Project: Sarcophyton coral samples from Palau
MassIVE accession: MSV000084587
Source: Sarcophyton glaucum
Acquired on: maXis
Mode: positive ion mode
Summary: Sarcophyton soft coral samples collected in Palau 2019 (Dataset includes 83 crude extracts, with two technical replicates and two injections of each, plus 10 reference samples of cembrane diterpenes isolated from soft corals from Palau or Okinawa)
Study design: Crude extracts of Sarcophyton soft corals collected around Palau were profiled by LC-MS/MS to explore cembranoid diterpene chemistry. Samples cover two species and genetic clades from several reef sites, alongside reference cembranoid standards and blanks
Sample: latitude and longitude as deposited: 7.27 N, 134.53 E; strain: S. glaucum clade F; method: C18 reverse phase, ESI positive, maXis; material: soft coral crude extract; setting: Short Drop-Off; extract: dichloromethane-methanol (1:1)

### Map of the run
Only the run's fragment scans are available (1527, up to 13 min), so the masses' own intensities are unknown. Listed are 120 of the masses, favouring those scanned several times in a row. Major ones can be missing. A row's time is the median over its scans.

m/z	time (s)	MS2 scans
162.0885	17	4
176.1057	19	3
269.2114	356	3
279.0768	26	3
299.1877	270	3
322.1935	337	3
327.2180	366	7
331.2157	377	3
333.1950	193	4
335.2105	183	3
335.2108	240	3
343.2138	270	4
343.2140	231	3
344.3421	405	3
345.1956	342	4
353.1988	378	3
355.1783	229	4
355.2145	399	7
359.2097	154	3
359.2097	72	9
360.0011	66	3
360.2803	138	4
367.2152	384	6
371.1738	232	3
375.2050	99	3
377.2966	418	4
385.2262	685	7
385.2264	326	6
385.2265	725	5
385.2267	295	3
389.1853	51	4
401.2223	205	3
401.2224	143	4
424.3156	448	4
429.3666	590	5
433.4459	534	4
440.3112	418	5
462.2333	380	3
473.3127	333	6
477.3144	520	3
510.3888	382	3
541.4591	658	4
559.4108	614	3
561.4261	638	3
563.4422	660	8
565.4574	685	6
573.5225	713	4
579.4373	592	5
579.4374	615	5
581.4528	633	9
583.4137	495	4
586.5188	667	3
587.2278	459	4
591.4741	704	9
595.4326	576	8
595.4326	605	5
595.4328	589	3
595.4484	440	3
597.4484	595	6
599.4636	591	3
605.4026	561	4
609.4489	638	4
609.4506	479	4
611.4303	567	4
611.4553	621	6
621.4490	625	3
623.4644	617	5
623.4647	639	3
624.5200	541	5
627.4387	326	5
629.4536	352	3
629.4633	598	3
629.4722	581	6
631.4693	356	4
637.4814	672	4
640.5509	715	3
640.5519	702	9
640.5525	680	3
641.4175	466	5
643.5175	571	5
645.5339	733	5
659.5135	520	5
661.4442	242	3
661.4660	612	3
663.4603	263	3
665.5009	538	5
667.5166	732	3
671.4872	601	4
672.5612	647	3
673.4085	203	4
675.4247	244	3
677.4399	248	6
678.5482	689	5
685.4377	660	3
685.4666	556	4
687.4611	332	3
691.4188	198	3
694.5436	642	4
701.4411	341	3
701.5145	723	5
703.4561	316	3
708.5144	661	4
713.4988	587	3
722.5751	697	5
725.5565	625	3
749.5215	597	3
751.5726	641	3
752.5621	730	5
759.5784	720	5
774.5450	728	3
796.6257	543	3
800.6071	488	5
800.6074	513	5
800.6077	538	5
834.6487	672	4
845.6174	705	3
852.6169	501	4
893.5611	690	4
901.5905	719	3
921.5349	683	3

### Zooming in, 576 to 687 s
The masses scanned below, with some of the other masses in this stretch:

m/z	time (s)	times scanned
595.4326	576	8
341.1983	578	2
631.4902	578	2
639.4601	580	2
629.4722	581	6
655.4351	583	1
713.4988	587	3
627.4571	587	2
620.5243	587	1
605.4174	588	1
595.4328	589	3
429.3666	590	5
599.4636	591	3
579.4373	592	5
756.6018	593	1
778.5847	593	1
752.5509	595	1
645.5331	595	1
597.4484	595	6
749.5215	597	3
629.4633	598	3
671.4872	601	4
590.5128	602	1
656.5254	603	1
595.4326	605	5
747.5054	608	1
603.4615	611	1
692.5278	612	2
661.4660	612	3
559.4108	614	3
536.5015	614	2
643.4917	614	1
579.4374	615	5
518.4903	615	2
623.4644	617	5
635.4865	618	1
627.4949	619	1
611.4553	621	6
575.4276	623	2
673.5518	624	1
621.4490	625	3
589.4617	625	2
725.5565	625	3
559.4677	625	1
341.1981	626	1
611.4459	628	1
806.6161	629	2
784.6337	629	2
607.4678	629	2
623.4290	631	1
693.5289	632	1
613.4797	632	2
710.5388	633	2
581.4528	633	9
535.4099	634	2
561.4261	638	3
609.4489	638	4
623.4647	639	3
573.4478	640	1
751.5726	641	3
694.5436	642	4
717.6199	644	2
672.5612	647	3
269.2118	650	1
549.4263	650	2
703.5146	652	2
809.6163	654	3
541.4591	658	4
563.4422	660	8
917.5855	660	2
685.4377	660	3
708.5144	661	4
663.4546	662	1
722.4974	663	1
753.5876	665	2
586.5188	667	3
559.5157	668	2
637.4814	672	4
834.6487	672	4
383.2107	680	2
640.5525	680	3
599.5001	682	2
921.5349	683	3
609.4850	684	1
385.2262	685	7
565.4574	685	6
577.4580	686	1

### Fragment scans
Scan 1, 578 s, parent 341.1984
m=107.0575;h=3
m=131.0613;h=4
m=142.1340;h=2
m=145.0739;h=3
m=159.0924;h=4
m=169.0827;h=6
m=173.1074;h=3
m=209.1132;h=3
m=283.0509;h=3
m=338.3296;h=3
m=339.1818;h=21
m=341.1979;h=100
By mass alone: 173.1074 C11H13N2+, 142.1340 C7H16N3+.

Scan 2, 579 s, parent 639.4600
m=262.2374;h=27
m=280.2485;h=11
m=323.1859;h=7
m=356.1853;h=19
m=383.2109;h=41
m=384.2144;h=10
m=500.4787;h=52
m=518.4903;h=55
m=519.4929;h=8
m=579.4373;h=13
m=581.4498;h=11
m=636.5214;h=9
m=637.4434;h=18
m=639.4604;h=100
Precursor loses C2H4O2 to 579.4373.

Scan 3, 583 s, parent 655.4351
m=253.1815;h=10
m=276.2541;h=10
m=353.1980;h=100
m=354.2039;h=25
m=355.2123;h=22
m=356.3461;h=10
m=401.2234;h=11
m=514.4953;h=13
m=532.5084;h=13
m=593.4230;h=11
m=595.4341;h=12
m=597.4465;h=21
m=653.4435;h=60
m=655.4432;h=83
No confident match or formula.

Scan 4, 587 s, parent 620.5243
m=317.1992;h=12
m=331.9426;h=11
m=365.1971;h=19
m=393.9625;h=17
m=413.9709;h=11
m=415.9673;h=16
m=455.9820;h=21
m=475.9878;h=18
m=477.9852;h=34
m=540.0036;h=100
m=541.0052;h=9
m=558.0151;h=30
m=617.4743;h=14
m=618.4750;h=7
Reads as inorganic or metal-containing ion. Confidence 0.80.

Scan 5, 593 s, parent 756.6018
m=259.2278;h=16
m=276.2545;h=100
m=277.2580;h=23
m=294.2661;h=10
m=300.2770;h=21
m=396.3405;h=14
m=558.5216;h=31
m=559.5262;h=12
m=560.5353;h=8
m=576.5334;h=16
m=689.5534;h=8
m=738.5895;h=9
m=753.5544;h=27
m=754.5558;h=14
Best ion formula, uncertain: C43H82NO9+. A better scan would help confirm this.

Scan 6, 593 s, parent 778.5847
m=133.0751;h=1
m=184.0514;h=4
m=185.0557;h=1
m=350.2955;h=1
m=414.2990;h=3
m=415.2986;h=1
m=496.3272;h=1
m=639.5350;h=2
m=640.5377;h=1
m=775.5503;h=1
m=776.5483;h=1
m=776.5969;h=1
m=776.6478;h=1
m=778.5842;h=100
Best ion formula, uncertain: C43H81NNaO9+. Another ion of the same compound would help confirm this. Confidence 0.65.
Fragment ions:
  184.0514: C12H8O2+•
  496.3272: C27H46NO7+
  639.5350: C42H71O4+
  778.5842: precursor

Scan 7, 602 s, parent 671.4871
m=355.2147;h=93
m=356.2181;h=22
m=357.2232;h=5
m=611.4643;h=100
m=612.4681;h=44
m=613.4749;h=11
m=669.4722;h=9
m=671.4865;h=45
[M+Na]+ of C39H68O7; a weak lead is Uvaricin, CCCCCCCCCCC(OC(C)=O)C1CCC(C2CCC(C(O)CCCCCCCCCCCCC3=CC(C)OC3=O)O2)O1 or something close to it.

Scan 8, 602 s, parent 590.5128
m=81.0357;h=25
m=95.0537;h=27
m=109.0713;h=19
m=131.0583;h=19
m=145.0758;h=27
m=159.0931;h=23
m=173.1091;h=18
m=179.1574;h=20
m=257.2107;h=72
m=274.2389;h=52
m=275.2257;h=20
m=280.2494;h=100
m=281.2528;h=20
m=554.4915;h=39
Precursor loses 2 H2O to 554.4915. By mass alone: 145.0758 C9H9N2+.

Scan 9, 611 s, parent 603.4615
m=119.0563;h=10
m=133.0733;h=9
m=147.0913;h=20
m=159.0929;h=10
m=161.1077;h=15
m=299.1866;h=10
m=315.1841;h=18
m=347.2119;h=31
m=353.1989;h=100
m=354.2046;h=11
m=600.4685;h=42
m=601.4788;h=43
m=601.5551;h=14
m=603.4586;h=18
By mass alone: 161.1077 C10H13N2+.

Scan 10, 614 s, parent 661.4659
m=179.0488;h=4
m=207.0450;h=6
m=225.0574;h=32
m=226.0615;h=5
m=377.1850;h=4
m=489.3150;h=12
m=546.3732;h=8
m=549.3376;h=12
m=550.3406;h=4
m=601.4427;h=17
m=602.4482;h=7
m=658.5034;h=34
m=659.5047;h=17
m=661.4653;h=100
Best ion formula, uncertain: C37H66NaO8+.

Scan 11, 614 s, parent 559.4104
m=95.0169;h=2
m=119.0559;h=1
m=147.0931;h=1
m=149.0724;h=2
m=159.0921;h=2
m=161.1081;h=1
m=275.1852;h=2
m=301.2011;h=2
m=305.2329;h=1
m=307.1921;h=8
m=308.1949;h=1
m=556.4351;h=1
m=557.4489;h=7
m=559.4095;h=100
Not annotated.

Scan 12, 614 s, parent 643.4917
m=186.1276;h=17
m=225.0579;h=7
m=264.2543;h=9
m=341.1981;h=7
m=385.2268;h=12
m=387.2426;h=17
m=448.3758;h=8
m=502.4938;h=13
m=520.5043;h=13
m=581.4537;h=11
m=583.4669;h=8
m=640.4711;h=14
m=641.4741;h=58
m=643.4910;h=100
Best ion formula, uncertain: C38H68NaO6+. A better scan would help confirm this.

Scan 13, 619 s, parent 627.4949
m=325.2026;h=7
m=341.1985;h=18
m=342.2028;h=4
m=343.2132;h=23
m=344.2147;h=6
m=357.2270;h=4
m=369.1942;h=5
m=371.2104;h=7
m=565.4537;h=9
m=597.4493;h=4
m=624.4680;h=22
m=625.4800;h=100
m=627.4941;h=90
Tentative formulas, best first: C35H67N2O7+ 0.16.

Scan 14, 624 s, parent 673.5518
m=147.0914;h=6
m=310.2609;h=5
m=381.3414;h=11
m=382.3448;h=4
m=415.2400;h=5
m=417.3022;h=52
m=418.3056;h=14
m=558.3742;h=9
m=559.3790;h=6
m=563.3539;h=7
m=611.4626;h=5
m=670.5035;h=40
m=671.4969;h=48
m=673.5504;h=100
Unassigned.

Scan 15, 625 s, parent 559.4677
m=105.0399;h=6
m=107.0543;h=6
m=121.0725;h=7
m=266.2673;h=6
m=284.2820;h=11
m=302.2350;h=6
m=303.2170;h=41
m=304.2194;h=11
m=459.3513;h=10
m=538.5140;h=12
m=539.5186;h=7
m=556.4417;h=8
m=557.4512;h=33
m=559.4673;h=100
Not annotated.

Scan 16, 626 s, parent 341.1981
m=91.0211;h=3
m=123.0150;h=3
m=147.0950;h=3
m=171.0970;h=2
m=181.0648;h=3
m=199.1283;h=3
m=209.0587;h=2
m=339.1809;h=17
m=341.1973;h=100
Tentative formulas, best first: C19H25N4O2+ 0.20.

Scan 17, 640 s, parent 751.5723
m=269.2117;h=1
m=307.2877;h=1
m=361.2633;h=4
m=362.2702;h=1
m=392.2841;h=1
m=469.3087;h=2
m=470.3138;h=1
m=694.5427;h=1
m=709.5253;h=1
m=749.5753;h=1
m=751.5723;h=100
Precursor loses C3H6 to 709.5253. Tentative formulas, best first: C41H81N2NaO6P+ 0.13.

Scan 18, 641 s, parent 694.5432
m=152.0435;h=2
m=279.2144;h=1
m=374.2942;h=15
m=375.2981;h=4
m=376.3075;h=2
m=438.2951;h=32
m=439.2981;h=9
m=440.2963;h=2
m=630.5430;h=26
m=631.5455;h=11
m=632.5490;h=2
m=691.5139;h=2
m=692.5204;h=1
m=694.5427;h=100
Reads as inorganic or metal-containing ion. A better scan would help confirm this. Confidence 0.75.

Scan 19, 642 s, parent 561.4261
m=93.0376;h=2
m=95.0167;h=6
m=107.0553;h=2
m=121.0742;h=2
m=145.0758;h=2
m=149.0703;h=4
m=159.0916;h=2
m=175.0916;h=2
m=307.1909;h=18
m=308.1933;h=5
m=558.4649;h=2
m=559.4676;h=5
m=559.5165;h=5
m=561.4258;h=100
By mass alone: 145.0758 C9H9N2+.

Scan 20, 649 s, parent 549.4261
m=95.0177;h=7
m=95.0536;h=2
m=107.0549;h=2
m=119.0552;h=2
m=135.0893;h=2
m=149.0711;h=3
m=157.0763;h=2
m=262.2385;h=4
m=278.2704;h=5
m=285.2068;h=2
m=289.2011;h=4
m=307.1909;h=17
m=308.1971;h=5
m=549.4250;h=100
By mass alone: 157.0763 C10H9N2+.

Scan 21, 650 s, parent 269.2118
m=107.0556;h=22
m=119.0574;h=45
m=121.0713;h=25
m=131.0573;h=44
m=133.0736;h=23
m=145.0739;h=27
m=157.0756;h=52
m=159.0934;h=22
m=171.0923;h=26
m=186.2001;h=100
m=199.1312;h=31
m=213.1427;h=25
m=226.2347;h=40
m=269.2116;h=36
No annotation.

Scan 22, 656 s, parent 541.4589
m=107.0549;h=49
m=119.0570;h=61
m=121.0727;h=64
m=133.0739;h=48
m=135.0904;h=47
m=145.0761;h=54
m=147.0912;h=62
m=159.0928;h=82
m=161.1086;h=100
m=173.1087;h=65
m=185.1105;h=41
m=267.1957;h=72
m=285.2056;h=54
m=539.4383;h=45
By mass alone: 145.0761 C9H9N2+.

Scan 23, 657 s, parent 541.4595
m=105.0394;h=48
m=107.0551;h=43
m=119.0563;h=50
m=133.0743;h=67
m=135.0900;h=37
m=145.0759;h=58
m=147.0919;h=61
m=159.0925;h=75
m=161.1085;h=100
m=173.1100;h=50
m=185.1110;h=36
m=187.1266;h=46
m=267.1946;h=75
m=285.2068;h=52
By mass alone: 145.0759 C9H9N2+.

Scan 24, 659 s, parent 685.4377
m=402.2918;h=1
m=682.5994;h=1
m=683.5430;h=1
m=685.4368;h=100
Composition C42H63NaO4P+; not identified further. Another ion of the same compound would help confirm this.

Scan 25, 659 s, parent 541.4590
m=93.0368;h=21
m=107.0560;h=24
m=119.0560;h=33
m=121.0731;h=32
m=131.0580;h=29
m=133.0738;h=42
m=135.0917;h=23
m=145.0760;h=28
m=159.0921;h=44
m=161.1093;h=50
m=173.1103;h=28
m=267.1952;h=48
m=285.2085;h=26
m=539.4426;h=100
By mass alone: 145.0760 C9H9N2+, 135.0917 C8H11N2+.

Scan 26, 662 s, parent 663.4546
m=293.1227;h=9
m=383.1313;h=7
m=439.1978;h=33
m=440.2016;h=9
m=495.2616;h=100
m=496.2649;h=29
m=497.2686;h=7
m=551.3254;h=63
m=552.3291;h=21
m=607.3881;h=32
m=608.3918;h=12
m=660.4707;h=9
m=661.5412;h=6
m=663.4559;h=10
Composition C42H64O4P+; not identified further. A better scan would help confirm this.

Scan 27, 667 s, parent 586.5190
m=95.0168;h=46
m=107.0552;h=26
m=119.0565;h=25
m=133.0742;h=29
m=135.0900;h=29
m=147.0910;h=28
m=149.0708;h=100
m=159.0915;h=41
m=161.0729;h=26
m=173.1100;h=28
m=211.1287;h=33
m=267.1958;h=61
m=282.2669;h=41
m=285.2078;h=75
Not annotated.

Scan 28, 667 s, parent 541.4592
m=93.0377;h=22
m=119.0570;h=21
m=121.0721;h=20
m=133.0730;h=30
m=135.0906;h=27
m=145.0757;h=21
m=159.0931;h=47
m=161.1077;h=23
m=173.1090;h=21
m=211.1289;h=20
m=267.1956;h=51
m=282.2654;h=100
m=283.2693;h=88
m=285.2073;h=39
By mass alone: 161.1077 C10H13N2+, 145.0757 C9H9N2+.

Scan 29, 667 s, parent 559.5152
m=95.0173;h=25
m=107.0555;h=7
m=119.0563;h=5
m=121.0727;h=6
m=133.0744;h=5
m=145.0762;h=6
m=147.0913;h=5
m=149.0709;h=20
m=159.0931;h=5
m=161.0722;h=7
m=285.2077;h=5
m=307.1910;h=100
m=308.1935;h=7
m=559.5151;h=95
By mass alone: 145.0762 C9H9N2+.

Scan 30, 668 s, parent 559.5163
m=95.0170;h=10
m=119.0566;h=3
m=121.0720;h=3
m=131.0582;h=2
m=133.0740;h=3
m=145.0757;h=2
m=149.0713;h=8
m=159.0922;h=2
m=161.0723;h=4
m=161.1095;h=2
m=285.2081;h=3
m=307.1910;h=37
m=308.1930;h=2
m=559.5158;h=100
By mass alone: 145.0757 C9H9N2+.

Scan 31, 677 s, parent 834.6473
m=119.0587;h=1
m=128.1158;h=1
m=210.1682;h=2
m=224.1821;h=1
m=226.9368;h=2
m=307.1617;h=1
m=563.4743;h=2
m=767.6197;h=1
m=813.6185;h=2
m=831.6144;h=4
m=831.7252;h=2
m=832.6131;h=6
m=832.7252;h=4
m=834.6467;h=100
Best ion formula, uncertain: C47H89NNaO9+. Another ion of the same compound would help confirm this.

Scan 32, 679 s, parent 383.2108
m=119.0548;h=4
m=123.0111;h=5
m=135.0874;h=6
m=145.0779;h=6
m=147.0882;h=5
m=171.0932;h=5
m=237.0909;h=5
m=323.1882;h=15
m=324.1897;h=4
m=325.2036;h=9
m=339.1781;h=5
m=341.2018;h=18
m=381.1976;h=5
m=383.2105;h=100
Precursor loses C2H4O2 to 323.1882.

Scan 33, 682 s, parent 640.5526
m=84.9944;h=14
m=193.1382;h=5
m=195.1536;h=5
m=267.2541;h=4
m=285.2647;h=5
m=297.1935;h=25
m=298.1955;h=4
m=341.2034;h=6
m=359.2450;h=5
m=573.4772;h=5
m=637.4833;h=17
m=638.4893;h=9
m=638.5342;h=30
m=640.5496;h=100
Unassigned.

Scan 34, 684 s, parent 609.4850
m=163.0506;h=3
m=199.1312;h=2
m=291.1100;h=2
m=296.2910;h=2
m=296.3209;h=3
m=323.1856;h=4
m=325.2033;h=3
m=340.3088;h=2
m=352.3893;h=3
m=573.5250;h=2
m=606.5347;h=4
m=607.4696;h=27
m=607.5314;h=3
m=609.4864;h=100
Tentative formulas, best first: C35H65N2O6+ 0.10.

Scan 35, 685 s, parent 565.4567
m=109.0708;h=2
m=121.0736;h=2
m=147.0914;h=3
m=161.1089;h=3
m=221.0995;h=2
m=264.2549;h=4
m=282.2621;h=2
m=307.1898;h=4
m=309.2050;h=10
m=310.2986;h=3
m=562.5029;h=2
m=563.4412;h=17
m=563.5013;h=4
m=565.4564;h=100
No confident match or formula.

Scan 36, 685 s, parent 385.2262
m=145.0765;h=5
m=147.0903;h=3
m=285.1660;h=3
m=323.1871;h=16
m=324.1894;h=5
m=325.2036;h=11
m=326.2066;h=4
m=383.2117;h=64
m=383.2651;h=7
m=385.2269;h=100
Precursor loses C2H4O2 to 325.2036. By mass alone: 145.0765 C9H9N2+.

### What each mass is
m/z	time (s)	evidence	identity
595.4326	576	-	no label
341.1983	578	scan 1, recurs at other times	no label (perhaps background, or a peak's tail)
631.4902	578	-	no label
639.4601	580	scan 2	no label
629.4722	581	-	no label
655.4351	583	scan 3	no label
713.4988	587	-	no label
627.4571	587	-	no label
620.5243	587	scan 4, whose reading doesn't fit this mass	no label
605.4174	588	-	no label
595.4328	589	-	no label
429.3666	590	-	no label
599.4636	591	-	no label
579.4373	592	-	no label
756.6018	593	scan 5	tentatively C43H82NO9+
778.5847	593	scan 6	tentatively C43H81NNaO9+
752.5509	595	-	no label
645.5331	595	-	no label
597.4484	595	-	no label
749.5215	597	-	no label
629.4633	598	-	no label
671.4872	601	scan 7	tentatively Uvaricin or an isomer, C39H68O7 [M+Na]+
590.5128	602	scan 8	no label
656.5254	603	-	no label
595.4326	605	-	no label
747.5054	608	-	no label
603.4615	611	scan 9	no label
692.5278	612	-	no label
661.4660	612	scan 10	tentatively C37H66NaO8+
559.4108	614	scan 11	no label
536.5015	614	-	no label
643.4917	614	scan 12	tentatively C38H68NaO6+
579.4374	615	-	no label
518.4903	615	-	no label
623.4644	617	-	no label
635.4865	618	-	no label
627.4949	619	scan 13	no label
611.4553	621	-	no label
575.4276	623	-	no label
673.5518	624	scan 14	no label
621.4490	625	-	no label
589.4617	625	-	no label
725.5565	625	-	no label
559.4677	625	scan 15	no label
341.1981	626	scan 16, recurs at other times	no label (perhaps background, or a peak's tail)
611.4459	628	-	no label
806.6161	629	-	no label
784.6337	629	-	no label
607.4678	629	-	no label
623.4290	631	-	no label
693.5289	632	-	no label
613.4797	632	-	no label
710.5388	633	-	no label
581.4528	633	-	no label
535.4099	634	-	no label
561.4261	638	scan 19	no label
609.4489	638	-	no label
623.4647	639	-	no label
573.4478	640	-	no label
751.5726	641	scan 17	no label
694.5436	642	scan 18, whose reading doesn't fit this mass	no label
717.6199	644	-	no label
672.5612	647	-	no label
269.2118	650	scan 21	no label
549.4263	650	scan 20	no label
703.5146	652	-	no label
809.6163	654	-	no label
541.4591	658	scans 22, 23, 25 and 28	no label
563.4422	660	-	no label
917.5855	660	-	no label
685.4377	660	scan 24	probably C42H63NaO4P+
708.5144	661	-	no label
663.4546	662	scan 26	probably C42H64O4P+
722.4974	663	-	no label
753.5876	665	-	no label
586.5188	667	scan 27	no label
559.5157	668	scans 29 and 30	no label
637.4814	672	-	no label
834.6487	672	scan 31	tentatively C47H89NNaO9+
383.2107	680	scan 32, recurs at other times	no label (perhaps background, or a peak's tail)
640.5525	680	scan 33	no label
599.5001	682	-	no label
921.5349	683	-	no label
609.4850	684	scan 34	no label
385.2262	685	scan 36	no label
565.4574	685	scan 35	no label
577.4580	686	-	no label